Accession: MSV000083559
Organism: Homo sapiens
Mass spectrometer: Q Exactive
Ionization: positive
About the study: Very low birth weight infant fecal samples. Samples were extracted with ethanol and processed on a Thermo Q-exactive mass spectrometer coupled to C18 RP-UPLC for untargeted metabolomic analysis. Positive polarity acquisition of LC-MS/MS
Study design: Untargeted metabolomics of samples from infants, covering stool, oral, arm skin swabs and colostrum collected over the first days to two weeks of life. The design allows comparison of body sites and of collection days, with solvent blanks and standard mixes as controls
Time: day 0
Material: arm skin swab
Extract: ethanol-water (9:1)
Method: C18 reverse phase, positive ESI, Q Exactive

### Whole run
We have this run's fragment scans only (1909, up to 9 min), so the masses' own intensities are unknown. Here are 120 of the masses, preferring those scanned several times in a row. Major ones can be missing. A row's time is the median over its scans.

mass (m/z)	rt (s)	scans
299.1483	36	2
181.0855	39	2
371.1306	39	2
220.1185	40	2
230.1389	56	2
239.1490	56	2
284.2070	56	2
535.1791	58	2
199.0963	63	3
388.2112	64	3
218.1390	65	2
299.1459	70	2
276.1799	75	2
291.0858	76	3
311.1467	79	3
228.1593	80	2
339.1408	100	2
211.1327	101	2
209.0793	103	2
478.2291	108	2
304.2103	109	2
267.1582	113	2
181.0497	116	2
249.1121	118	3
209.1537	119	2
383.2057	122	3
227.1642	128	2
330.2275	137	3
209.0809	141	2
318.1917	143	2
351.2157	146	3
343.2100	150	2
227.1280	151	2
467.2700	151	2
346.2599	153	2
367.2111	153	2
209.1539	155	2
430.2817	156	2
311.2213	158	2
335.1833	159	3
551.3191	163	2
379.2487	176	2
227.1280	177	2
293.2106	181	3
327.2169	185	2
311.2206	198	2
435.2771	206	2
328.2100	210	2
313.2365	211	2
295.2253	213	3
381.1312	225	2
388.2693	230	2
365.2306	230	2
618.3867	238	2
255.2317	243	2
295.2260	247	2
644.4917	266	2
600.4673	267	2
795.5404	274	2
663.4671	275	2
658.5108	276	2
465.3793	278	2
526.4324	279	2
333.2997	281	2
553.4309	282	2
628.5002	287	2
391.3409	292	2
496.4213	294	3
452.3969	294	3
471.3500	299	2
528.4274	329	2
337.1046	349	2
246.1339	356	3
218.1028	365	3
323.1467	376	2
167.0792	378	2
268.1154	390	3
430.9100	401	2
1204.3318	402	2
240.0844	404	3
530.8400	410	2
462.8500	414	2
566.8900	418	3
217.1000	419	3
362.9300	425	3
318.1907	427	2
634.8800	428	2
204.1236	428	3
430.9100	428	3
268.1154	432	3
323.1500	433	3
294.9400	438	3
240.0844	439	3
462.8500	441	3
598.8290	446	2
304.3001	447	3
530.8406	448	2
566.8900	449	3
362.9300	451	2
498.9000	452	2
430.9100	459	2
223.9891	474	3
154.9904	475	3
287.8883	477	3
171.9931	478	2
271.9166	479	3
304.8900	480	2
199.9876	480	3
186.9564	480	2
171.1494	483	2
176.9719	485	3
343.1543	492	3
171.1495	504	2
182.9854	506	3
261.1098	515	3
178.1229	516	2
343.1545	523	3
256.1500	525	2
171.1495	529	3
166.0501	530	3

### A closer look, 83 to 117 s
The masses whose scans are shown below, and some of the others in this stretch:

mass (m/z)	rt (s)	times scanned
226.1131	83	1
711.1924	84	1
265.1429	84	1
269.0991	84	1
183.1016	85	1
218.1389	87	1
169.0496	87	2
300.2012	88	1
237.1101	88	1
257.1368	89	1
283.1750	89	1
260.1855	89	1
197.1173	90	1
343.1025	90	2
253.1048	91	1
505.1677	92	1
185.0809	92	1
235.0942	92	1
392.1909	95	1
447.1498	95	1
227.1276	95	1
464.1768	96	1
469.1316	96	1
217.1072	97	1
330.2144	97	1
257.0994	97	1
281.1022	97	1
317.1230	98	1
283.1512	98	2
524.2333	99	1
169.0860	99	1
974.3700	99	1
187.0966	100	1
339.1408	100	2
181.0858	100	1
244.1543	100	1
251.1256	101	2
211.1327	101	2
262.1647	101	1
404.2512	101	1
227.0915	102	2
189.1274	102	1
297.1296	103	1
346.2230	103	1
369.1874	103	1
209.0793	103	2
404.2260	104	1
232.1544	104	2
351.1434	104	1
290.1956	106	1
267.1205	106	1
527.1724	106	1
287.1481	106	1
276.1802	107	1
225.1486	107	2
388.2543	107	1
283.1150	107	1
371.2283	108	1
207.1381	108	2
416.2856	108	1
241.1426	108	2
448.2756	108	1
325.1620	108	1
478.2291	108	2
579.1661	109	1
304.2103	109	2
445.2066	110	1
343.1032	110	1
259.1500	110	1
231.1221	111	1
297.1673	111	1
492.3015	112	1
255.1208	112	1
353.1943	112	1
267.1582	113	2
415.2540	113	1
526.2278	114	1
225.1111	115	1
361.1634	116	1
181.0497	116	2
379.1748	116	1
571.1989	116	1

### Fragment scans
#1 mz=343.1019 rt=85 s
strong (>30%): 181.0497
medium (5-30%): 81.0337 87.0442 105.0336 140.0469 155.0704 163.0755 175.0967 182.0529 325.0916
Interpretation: Tentatively COc1cc(C(=O)OCC2OC(O)C(O)C(O)C2O)cc(OC)c1O or a related isomer (C15H20O10, [M+H-H2O]+). Class: Tannins.
Peak formulas, by exact mass:
  m/z 81.0337 C5H5O+
  m/z 87.0442 C4H7O2+
  m/z 105.0336 C7H5O+
  m/z 155.0704 C8H11O3+
  m/z 163.0755 C10H11O2+
  m/z 175.0967 C8H15O4+
  m/z 181.0497 C9H9O4+
  m/z 325.0916 C15H17O8+

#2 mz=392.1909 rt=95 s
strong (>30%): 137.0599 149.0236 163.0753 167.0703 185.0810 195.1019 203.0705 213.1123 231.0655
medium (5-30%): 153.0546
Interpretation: Tentatively Dihydrosyringin, COc1cc(CCCO)cc(OC)c1OC1OC(CO)C(O)C(O)C1O or a related isomer (C17H26O9, [M+NH4]+). Class: Organooxygen compounds. A better scan would help confirm this.
Peak formulas, by exact mass:
  m/z 137.0599 C8H9O2+
  m/z 149.0236 C8H5O3+
  m/z 153.0546 C8H9O3+
  m/z 163.0753 C10H11O2+
  m/z 167.0703 C9H11O3+
  m/z 185.0810 C9H13O4+
  m/z 195.1019 C11H15O3+
  m/z 203.0705 C12H11O3+
  m/z 213.1123 C11H17O4+

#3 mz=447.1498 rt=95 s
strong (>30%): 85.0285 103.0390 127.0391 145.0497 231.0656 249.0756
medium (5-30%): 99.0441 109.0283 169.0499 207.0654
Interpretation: Tentatively COc1cc(OC2OC(COC(=O)CC(C)(O)CC(=O)O)C(O)C(O)C2O)ccc1O or a related isomer (C19H26O12, [M+H]+).
Ranked candidates for C19H26O12 [M+H]+:
  COc1cc(OC2OC(COC(=O)CC(C)(O)CC(=O)O)C(O)C(O)C2O)ccc1O, p=0.23
  other, p=0.77
Peak formulas, by exact mass:
  m/z 85.0285 C4H5O2+
  m/z 99.0441 C5H7O2+
  m/z 103.0390 C4H7O3+
  m/z 109.0283 C6H5O2+
  m/z 127.0391 C6H7O3+
  m/z 145.0497 C6H9O4+
  m/z 169.0499 C8H9O4+
  m/z 207.0654 C11H11O4+
  m/z 231.0656 C13H11O4+
  m/z 249.0756 C13H13O5+

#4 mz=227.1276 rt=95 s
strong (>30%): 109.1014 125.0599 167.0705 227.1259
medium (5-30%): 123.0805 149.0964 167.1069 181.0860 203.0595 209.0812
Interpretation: Precursor loses C2H6O to 181.0860, C2H4O2 to 167.1069. Ranked ion formulas (unconfirmed): C12H19O4+ 0.89. If right, neutral C12H18O4, [M+H]+. Under C12H19O4+: peaks explained: 181.0860 C10H13O3+, 167.1069 C10H15O2+, 167.0705 C9H11O3+, 149.0964 C10H13O+, 125.0599 C7H9O2+, 109.1014 C8H13+. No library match. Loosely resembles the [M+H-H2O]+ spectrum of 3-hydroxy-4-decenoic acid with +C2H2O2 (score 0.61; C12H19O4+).

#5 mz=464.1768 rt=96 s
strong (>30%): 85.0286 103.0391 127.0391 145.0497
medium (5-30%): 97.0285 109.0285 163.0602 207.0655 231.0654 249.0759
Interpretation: Comes out with scan 3, and the two masses fit one molecule, C19H26O12, as [M+H]+ there and [M+NH4]+ here. Tentatively COc1cc(OC2OC(COC(=O)CC(C)(O)CC(=O)O)C(O)C(O)C2O)ccc1O or a related isomer (C19H26O12, [M+NH4]+).
Ranked candidates for C19H26O12 [M+NH4]+:
  COc1cc(OC2OC(COC(=O)CC(C)(O)CC(=O)O)C(O)C(O)C2O)ccc1O, p=0.28
  other, p=0.72
Peak formulas, by exact mass:
  m/z 85.0286 C4H5O2+
  m/z 97.0285 C5H5O2+
  m/z 103.0391 C4H7O3+
  m/z 109.0285 C6H5O2+
  m/z 127.0391 C6H7O3+
  m/z 145.0497 C6H9O4+
  m/z 163.0602 C6H11O5+
  m/z 207.0655 C11H11O4+
  m/z 231.0654 C13H11O4+
  m/z 249.0759 C13H13O5+

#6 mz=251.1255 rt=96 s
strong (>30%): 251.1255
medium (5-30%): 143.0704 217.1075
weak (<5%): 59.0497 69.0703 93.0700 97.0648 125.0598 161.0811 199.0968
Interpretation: Best ion formula, uncertain: C12H20NaO4+.
Peak formulas, by exact mass:
  m/z 59.0497 C3H7O+
  m/z 69.0703 C5H9+
  m/z 93.0700 C7H9+
  m/z 97.0648 C6H9O+
  m/z 125.0598 C7H9O2+
  m/z 143.0704 C7H11O3+
  m/z 161.0811 C7H13O4+
  m/z 199.0968 C10H15O4+
  m/z 251.1255 C12H20NaO4+ precursor

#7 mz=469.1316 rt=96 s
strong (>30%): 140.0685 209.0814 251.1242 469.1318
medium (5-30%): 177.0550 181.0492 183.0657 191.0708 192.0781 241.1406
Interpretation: Appears at about the same time as scan 3, and the two masses fit one molecule, C19H26O12, as [M+H]+ there and [M+Na]+ here. Tentatively COc1cc(OC2OC(COC(=O)CC(C)(O)CC(=O)O)C(O)C(O)C2O)ccc1O or a related isomer (C19H26O12, [M+Na]+). A better scan would help confirm this.
Ranked candidates for C19H26O12 [M+Na]+:
  COc1cc(OC2OC(COC(=O)CC(C)(O)CC(=O)O)C(O)C(O)C2O)ccc1O, p=0.29
  other, p=0.71
Peak formulas, by exact mass:
  m/z 177.0550 C10H9O3+
  m/z 181.0492 C9H9O4+
  m/z 183.0657 C9H11O4+
  m/z 191.0708 C11H11O3+
  m/z 192.0781 C11H12O3+•
  m/z 209.0814 C11H13O4+
  m/z 241.1406 C11H22NaO4+
  m/z 251.1242 C12H20NaO4+
  m/z 469.1318 C19H26NaO12+ precursor

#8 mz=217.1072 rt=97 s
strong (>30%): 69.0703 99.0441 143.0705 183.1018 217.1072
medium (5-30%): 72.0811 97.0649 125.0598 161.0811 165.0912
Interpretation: Likely formula C10H16O5 ([M+H]+, ion C10H17O5+).
Peak formulas, by exact mass:
  m/z 69.0703 C5H9+
  m/z 97.0649 C6H9O+
  m/z 99.0441 C5H7O2+
  m/z 125.0598 C7H9O2+
  m/z 143.0705 C7H11O3+
  m/z 161.0811 C7H13O4+
  m/z 217.1072 C10H17O5+ precursor

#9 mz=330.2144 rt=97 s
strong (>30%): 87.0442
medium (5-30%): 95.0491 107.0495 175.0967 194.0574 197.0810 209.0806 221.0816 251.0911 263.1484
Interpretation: Small ions: 87.0442 C4H7O2+. No formula scored well. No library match.

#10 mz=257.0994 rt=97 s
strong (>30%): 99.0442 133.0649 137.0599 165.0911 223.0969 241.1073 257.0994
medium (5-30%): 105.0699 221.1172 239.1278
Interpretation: Small ions: 105.0699 C8H9+. No formula scored well. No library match.

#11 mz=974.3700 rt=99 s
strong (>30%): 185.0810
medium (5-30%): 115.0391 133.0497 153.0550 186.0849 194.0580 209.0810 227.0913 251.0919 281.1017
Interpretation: Best ion formula, uncertain: C40H64NO26+.
Peak formulas, by exact mass:
  m/z 115.0391 C5H7O3+
  m/z 133.0497 C5H9O4+
  m/z 153.0550 C8H9O3+
  m/z 185.0810 C9H13O4+
  m/z 209.0810 C11H13O4+
  m/z 227.0913 C11H15O5+
  m/z 251.0919 C13H15O5+
  m/z 281.1017 C14H17O6+

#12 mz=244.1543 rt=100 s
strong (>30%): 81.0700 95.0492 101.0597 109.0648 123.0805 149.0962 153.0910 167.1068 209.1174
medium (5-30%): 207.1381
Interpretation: Likely formula C12H18O4 ([M+NH4]+, ion C12H22NO4+).
Peak formulas, by exact mass:
  m/z 81.0700 C6H9+
  m/z 95.0492 C6H7O+
  m/z 101.0597 C5H9O2+
  m/z 109.0648 C7H9O+
  m/z 149.0962 C10H13O+
  m/z 153.0910 C9H13O2+
  m/z 167.1068 C10H15O2+
  m/z 209.1174 C12H17O3+

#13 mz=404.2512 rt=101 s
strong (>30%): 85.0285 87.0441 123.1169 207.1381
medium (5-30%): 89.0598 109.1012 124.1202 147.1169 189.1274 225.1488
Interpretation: Small ions: 147.1169 C11H15+, 123.1169 C9H15+, 109.1012 C8H13+, 89.0598 C4H9O2+, 87.0441 C4H7O2+, 85.0285 C4H5O2+. No formula scored well. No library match.

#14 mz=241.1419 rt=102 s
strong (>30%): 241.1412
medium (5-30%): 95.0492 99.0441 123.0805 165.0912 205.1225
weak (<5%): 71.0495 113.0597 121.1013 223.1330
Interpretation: Ranked ion formulas (unconfirmed): C13H21O4+ 0.72. If right, neutral C13H20O4, [M+H]+. Under C13H21O4+: assigned product ions: 223.1330 C13H19O3+, 205.1225 C13H17O2+, 165.0912 C10H13O2+, 113.0597 C6H9O2+, 99.0441 C5H7O2+, 95.0492 C6H7O+, 71.0495 C4H7O+. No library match.

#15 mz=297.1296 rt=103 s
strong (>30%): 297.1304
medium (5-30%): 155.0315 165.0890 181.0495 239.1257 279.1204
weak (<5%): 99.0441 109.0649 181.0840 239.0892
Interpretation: Likely formula C13H22O6 ([M+Na]+, ion C13H22NaO6+).
Peak formulas, by exact mass:
  m/z 99.0441 C5H7O2+
  m/z 109.0649 C7H9O+
  m/z 155.0315 C5H8NaO4+
  m/z 165.0890 C8H14NaO2+
  m/z 181.0840 C8H14NaO3+
  m/z 239.0892 C10H16NaO5+
  m/z 239.1257 C11H20NaO4+
  m/z 279.1204 C13H20NaO5+
  m/z 297.1304 C13H22NaO6+ precursor

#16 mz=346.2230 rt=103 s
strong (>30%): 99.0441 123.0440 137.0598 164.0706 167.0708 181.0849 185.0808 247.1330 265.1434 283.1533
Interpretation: Best ion formula, uncertain: C17H32NO6+.
Peak formulas, by exact mass:
  m/z 99.0441 C5H7O2+
  m/z 123.0440 C7H7O2+
  m/z 137.0598 C8H9O2+
  m/z 164.0706 C9H10NO2+
  m/z 167.0708 C9H11O3+
  m/z 181.0849 C10H13O3+
  m/z 185.0808 C9H13O4+
  m/z 247.1330 C15H19O3+
  m/z 265.1434 C15H21O4+
  m/z 283.1533 C15H23O5+

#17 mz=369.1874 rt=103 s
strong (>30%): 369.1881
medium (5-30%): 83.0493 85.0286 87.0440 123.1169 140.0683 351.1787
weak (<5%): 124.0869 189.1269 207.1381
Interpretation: Precursor loses H2O to 351.1787. Small ions: 123.1169 C9H15+, 87.0440 C4H7O2+, 85.0286 C4H5O2+. No formula scored well. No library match.

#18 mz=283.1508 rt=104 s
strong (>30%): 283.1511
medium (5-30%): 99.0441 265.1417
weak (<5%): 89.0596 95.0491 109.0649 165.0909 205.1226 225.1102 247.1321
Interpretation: Likely formula C13H24O5 ([M+Na]+, ion C13H24NaO5+). A better scan would help confirm this.
Peak formulas, by exact mass:
  m/z 89.0596 C4H9O2+
  m/z 95.0491 C6H7O+
  m/z 99.0441 C5H7O2+
  m/z 109.0649 C7H9O+
  m/z 165.0909 C10H13O2+
  m/z 205.1226 C13H17O2+
  m/z 225.1102 C10H18NaO4+
  m/z 265.1417 C13H22NaO4+
  m/z 283.1511 C13H24NaO5+ precursor

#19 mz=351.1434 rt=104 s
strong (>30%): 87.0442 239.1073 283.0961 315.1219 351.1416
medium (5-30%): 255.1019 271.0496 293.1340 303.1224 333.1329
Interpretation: Best ion formula, uncertain: C18H23O7+.
Ranked candidates for C18H22O7 [M+H]+:
  syringylglycerol beta-guaiacyl ether, COc1ccccc1OC(CO)C(O)c1cc(OC)c(O)c(OC)c1, p=0.10
  COc1cc(C(O)C(O)c2cc(OC)c(O)c(OC)c2)cc(C)c1O, p=0.05
  other, p=0.85
Peak formulas, by exact mass:
  m/z 87.0442 C4H7O2+
  m/z 239.1073 C16H15O2+
  m/z 255.1019 C16H15O3+
  m/z 283.0961 C17H15O4+
  m/z 303.1224 C17H19O5+
  m/z 315.1219 C18H19O5+
  m/z 333.1329 C18H21O6+
  m/z 351.1416 C18H23O7+ precursor

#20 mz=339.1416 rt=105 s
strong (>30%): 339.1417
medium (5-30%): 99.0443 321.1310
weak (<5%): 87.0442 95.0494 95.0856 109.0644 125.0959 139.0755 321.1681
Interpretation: Best ion formula, uncertain: C15H24NaO7+. A better scan would help confirm this.
Peak formulas, by exact mass:
  m/z 87.0442 C4H7O2+
  m/z 95.0494 C6H7O+
  m/z 95.0856 C7H11+
  m/z 99.0443 C5H7O2+
  m/z 109.0644 C7H9O+
  m/z 139.0755 C8H11O2+
  m/z 321.1310 C15H22NaO6+
  m/z 339.1417 C15H24NaO7+ precursor

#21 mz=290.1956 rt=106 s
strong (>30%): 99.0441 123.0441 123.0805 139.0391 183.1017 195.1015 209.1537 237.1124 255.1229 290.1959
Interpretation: Best ion formula, uncertain: C14H28NO5+. A better scan would help confirm this.
Peak formulas, by exact mass:
  m/z 99.0441 C5H7O2+
  m/z 123.0441 C7H7O2+
  m/z 139.0391 C7H7O3+
  m/z 195.1015 C11H15O3+
  m/z 209.1537 C13H21O2+
  m/z 290.1959 C14H28NO5+ precursor

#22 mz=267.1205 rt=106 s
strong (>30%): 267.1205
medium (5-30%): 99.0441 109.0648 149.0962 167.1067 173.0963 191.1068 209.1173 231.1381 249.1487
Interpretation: Likely formula C12H20O5 ([M+Na]+, ion C12H20NaO5+).
Peak formulas, by exact mass:
  m/z 99.0441 C5H7O2+
  m/z 109.0648 C7H9O+
  m/z 149.0962 C10H13O+
  m/z 167.1067 C10H15O2+
  m/z 173.0963 C12H13O+
  m/z 191.1068 C12H15O2+
  m/z 209.1173 C12H17O3+
  m/z 267.1205 C12H20NaO5+ precursor

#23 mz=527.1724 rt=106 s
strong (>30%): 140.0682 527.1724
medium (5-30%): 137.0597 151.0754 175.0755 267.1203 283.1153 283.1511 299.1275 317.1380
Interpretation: Best ion formula, uncertain: C22H32NaO13+.
Peak formulas, by exact mass:
  m/z 137.0597 C8H9O2+
  m/z 151.0754 C9H11O2+
  m/z 175.0755 C11H11O2+
  m/z 267.1203 C12H20NaO5+
  m/z 283.1153 C12H20NaO6+
  m/z 283.1511 C13H24NaO5+
  m/z 299.1275 C16H20NaO4+
  m/z 527.1724 C22H32NaO13+ precursor

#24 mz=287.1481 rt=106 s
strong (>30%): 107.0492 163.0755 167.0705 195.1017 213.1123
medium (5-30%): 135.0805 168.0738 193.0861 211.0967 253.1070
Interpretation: Likely formula C14H22O6 ([M+H]+, ion C14H23O6+).
Ranked candidates for C14H22O6 [M+H]+:
  COc1cc(CCCO)cc(OC)c1OC(CO)CO, p=0.14
  other, p=0.86
Peak formulas, by exact mass:
  m/z 107.0492 C7H7O+
  m/z 135.0805 C9H11O+
  m/z 167.0705 C9H11O3+
  m/z 193.0861 C11H13O3+
  m/z 195.1017 C11H15O3+
  m/z 211.0967 C11H15O4+
  m/z 213.1123 C11H17O4+
  m/z 253.1070 C13H17O5+

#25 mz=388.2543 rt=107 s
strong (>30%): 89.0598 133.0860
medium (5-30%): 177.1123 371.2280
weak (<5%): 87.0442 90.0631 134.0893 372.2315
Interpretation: [M+NH4]+ of C16H34O9, probably Octaethylene glycol, OCCOCCOCCOCCOCCOCCOCCOCCO. Class: Organooxygen compounds.
Ranked candidates for C16H34O9 [M+NH4]+:
  Octaethylene glycol, OCCOCCOCCOCCOCCOCCOCCOCCO, p=0.90
  other, p=0.10
Peak formulas, by exact mass:
  m/z 89.0598 C4H9O2+ from *CCOCCO
  m/z 133.0860 C6H13O3+ from *CCOCCOCCO
  m/z 177.1123 C8H17O4+ from *CCOCCOCCOCCO
  m/z 371.2280 C16H35O9+

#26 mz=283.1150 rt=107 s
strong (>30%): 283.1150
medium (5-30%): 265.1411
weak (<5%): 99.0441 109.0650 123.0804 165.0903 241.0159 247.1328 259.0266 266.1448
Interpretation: Best ion formula, uncertain: C12H20NaO6+. This spectrum alone may not be enough to confirm it.

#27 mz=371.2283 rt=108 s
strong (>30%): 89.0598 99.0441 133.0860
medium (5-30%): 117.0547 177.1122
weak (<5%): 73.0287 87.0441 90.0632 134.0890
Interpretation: Comes out with scan 25, and the two masses fit one molecule, C16H34O9, as [M+NH4]+ there and [M+H]+ here. [M+H]+ of C16H34O9, probably Octaethylene glycol, OCCOCCOCCOCCOCCOCCOCCOCCO. Class: Organooxygen compounds.
Ranked candidates for C16H34O9 [M+H]+:
  Octaethylene glycol, OCCOCCOCCOCCOCCOCCOCCOCCO, p=0.75
  other, p=0.25
Peak formulas, by exact mass:
  m/z 73.0287 C3H5O2+
  m/z 89.0598 C4H9O2+ from *CCOCCO
  m/z 99.0441 C5H7O2+
  m/z 117.0547 C5H9O3+
  m/z 133.0860 C6H13O3+ from *CCOCCOCCO
  m/z 177.1122 C8H17O4+ from *CCOCCOCCOCCO

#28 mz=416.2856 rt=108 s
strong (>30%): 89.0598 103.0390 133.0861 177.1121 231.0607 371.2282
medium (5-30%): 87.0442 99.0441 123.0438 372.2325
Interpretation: Likely formula C18H38O9 ([M+NH4]+, ion C18H42NO9+).
Peak formulas, by exact mass:
  m/z 87.0442 C4H7O2+
  m/z 89.0598 C4H9O2+
  m/z 99.0441 C5H7O2+
  m/z 103.0390 C4H7O3+
  m/z 123.0438 C7H7O2+
  m/z 133.0861 C6H13O3+
  m/z 177.1121 C8H17O4+
  m/z 371.2282 C16H35O9+

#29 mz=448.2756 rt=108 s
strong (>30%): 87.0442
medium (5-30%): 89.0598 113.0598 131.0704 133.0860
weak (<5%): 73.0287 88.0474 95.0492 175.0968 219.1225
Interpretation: Best ion formula, uncertain: C18H42NO11+.
Peak formulas, by exact mass:
  m/z 73.0287 C3H5O2+
  m/z 87.0442 C4H7O2+
  m/z 89.0598 C4H9O2+
  m/z 95.0492 C6H7O+
  m/z 113.0598 C6H9O2+
  m/z 131.0704 C6H11O3+
  m/z 133.0860 C6H13O3+
  m/z 175.0968 C8H15O4+
  m/z 219.1225 C10H19O5+

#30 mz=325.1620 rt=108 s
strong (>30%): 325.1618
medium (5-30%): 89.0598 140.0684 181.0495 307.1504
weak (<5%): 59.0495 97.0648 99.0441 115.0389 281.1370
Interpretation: Best ion formula, uncertain: C15H26NaO6+. A better scan would help confirm this.
Peak formulas, by exact mass:
  m/z 59.0495 C3H7O+
  m/z 89.0598 C4H9O2+
  m/z 97.0648 C6H9O+
  m/z 99.0441 C5H7O2+
  m/z 115.0389 C5H7O3+
  m/z 307.1504 C15H24NaO5+
  m/z 325.1618 C15H26NaO6+ precursor

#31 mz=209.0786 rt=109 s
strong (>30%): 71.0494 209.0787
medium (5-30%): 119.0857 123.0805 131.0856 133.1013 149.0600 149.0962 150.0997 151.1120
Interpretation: No formula scored well. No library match.

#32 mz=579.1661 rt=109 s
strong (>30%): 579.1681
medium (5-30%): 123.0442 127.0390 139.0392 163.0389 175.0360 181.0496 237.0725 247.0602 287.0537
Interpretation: Likely formula C25H32O14 ([M+Na]+, ion C25H32NaO14+).
Ranked candidates for C25H32O14 [M+Na]+:
  COc1cc(C(O)C(O)CO)ccc1OC1OC(COC(=O)c2cc(OC)c(O)c(OC)c2)C(O)C(O)C1O (in silico), p=0.11
  other, p=0.89
Peak formulas, by exact mass:
  m/z 123.0442 C7H7O2+
  m/z 127.0390 C6H7O3+
  m/z 139.0392 C7H7O3+
  m/z 163.0389 C9H7O3+
  m/z 175.0360 C8H8NaO3+
  m/z 181.0496 C9H9O4+
  m/z 237.0725 C10H14NaO5+
  m/z 247.0602 C13H11O5+
  m/z 579.1681 C25H32NaO14+ precursor

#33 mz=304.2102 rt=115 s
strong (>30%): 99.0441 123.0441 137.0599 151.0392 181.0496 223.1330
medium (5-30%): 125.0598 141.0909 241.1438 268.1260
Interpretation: No formula scored well. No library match.

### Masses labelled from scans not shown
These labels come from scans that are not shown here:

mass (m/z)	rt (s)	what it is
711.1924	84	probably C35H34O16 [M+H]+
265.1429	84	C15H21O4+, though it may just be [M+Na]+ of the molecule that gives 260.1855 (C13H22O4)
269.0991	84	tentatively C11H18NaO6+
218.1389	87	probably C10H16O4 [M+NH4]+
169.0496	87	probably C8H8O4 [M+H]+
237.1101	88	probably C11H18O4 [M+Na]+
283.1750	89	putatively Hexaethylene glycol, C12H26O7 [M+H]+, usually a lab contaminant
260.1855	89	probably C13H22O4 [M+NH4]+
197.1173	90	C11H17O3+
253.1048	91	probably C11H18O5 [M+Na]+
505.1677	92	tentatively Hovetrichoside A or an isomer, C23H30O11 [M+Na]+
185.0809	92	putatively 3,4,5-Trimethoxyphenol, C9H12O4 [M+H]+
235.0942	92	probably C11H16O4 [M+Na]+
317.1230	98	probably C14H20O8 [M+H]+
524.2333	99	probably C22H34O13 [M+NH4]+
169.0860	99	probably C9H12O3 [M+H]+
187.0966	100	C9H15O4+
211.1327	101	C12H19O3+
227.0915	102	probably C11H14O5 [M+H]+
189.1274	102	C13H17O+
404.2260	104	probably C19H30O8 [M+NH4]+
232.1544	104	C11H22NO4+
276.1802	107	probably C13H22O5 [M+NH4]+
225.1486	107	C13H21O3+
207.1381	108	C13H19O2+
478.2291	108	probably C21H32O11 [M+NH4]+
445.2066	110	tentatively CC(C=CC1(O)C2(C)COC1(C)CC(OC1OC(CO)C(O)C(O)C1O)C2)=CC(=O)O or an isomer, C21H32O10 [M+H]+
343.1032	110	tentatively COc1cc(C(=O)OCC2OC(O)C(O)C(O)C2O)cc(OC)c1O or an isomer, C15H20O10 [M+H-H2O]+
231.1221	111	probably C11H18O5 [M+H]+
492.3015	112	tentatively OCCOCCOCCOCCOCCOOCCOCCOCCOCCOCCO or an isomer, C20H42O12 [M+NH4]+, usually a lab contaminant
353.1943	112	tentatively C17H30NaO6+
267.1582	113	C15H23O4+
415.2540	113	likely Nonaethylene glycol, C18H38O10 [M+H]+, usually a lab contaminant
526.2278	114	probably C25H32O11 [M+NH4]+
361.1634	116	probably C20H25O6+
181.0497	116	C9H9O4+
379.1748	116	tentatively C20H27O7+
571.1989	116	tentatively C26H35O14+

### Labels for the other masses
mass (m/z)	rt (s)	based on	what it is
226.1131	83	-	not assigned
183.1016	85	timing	probably [M+H-H2O]+ of the molecule that gives 218.1389 (C10H16O4)
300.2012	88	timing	probably [M+NH4]+ of the molecule that gives 283.1750 (putatively Hexaethylene glycol), usually a lab contaminant
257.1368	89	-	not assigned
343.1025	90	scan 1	tentatively COc1cc(C(=O)OCC2OC(O)C(O)C(O)C2O)cc(OC)c1O or an isomer, C15H20O10 [M+H-H2O]+
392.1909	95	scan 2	tentatively Dihydrosyringin or an isomer, C17H26O9 [M+NH4]+
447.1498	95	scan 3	tentatively COc1cc(OC2OC(COC(=O)CC(C)(O)CC(=O)O)C(O)C(O)C2O)ccc1O or an isomer, C19H26O12 [M+H]+
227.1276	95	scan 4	not assigned
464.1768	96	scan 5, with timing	probably [M+NH4]+ of the molecule that gives 447.1498 (C19H26O12)
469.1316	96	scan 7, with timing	probably [M+Na]+ of the molecule that gives 447.1498 (C19H26O12)
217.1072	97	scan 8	probably C10H16O5 [M+H]+
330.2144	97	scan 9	not assigned
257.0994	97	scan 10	not assigned
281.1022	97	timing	probably [M+H-2H2O]+ of the molecule that gives 317.1230 (C14H20O8)
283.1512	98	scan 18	probably C13H24O5 [M+Na]+
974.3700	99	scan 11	tentatively C40H64NO26+
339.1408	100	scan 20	tentatively C15H24NaO7+
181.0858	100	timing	probably [M+H-2H2O]+ of the molecule that gives 217.1072 (C10H16O5)
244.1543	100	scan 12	probably C12H18O4 [M+NH4]+
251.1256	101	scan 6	tentatively C12H20NaO4+
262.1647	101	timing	probably [M+NH4]+ of the molecule that gives 267.1205 (C12H20O5)
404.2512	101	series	likely an ethoxylated polymer, in a series 44.026 Da apart in neutral mass
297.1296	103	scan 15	probably C13H22O6 [M+Na]+
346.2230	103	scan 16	tentatively C17H32NO6+
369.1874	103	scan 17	not assigned
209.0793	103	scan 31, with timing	probably [M+H-H2O]+ of the molecule that gives 227.0915 (C11H14O5)
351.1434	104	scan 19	tentatively C18H23O7+
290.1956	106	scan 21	tentatively C14H28NO5+
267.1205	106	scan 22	probably C12H20O5 [M+Na]+
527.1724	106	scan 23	tentatively C22H32NaO13+
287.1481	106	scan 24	probably C14H22O6 [M+H]+
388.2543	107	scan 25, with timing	probably [M+NH4]+ of the molecule that gives 371.2283 (likely Octaethylene glycol), usually a lab contaminant
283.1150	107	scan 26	tentatively C12H20NaO6+
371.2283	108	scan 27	likely Octaethylene glycol, C16H34O9 [M+H]+, usually a lab contaminant
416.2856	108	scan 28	probably C18H38O9 [M+NH4]+
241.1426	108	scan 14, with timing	probably [M+H-H2O]+ of the molecule that gives 276.1802 (C13H22O5)
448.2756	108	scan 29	tentatively C18H42NO11+, in a PEG-type series, so probably a contaminant
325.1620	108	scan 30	tentatively C15H26NaO6+
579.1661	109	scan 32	probably C25H32O14 [M+Na]+
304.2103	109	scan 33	not assigned
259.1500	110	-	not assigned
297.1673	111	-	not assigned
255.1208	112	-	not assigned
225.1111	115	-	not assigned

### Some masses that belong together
- At 87 s, 2 masses probably come from one molecule, C10H16O4: 218.1389 [M+NH4]+ and 183.1016 [M+H-H2O]+.
- At 89 s, 2 masses probably come from one molecule, putatively Hexaethylene glycol (C12H26O7), usually a lab contaminant: 283.1750 [M+H]+ and 300.2012 [M+NH4]+.
- At 95 s, 3 masses probably come from one molecule, tentatively COc1cc(OC2OC(COC(=O)CC(C)(O)CC(=O)O)C(O)C(O)C2O)ccc1O or an isomer (C19H26O12): 447.1498 [M+H]+, 469.1316 [M+Na]+ and 464.1768 [M+NH4]+.
- At 97 s, 2 masses probably come from one molecule, C10H16O5: 217.1072 [M+H]+ and 181.0858 [M+H-2H2O]+.
- At 98 s, 2 masses probably come from one molecule, C14H20O8: 317.1230 [M+H]+ and 281.1022 [M+H-2H2O]+.
- At 102 s, 2 masses probably come from one molecule, C11H14O5: 227.0915 [M+H]+ and 209.0793 [M+H-H2O]+.
- At 106 s, 2 masses probably come from one molecule, C12H20O5: 267.1205 [M+Na]+ and 262.1647 [M+NH4]+.
- At 107 s, 2 masses probably come from one molecule, C13H22O5: 276.1802 [M+NH4]+ and 241.1426 [M+H-H2O]+.
- At 108 s, 2 masses probably come from one molecule, likely Octaethylene glycol (C16H34O9), usually a lab contaminant: 371.2283 [M+H]+ and 388.2543 [M+NH4]+.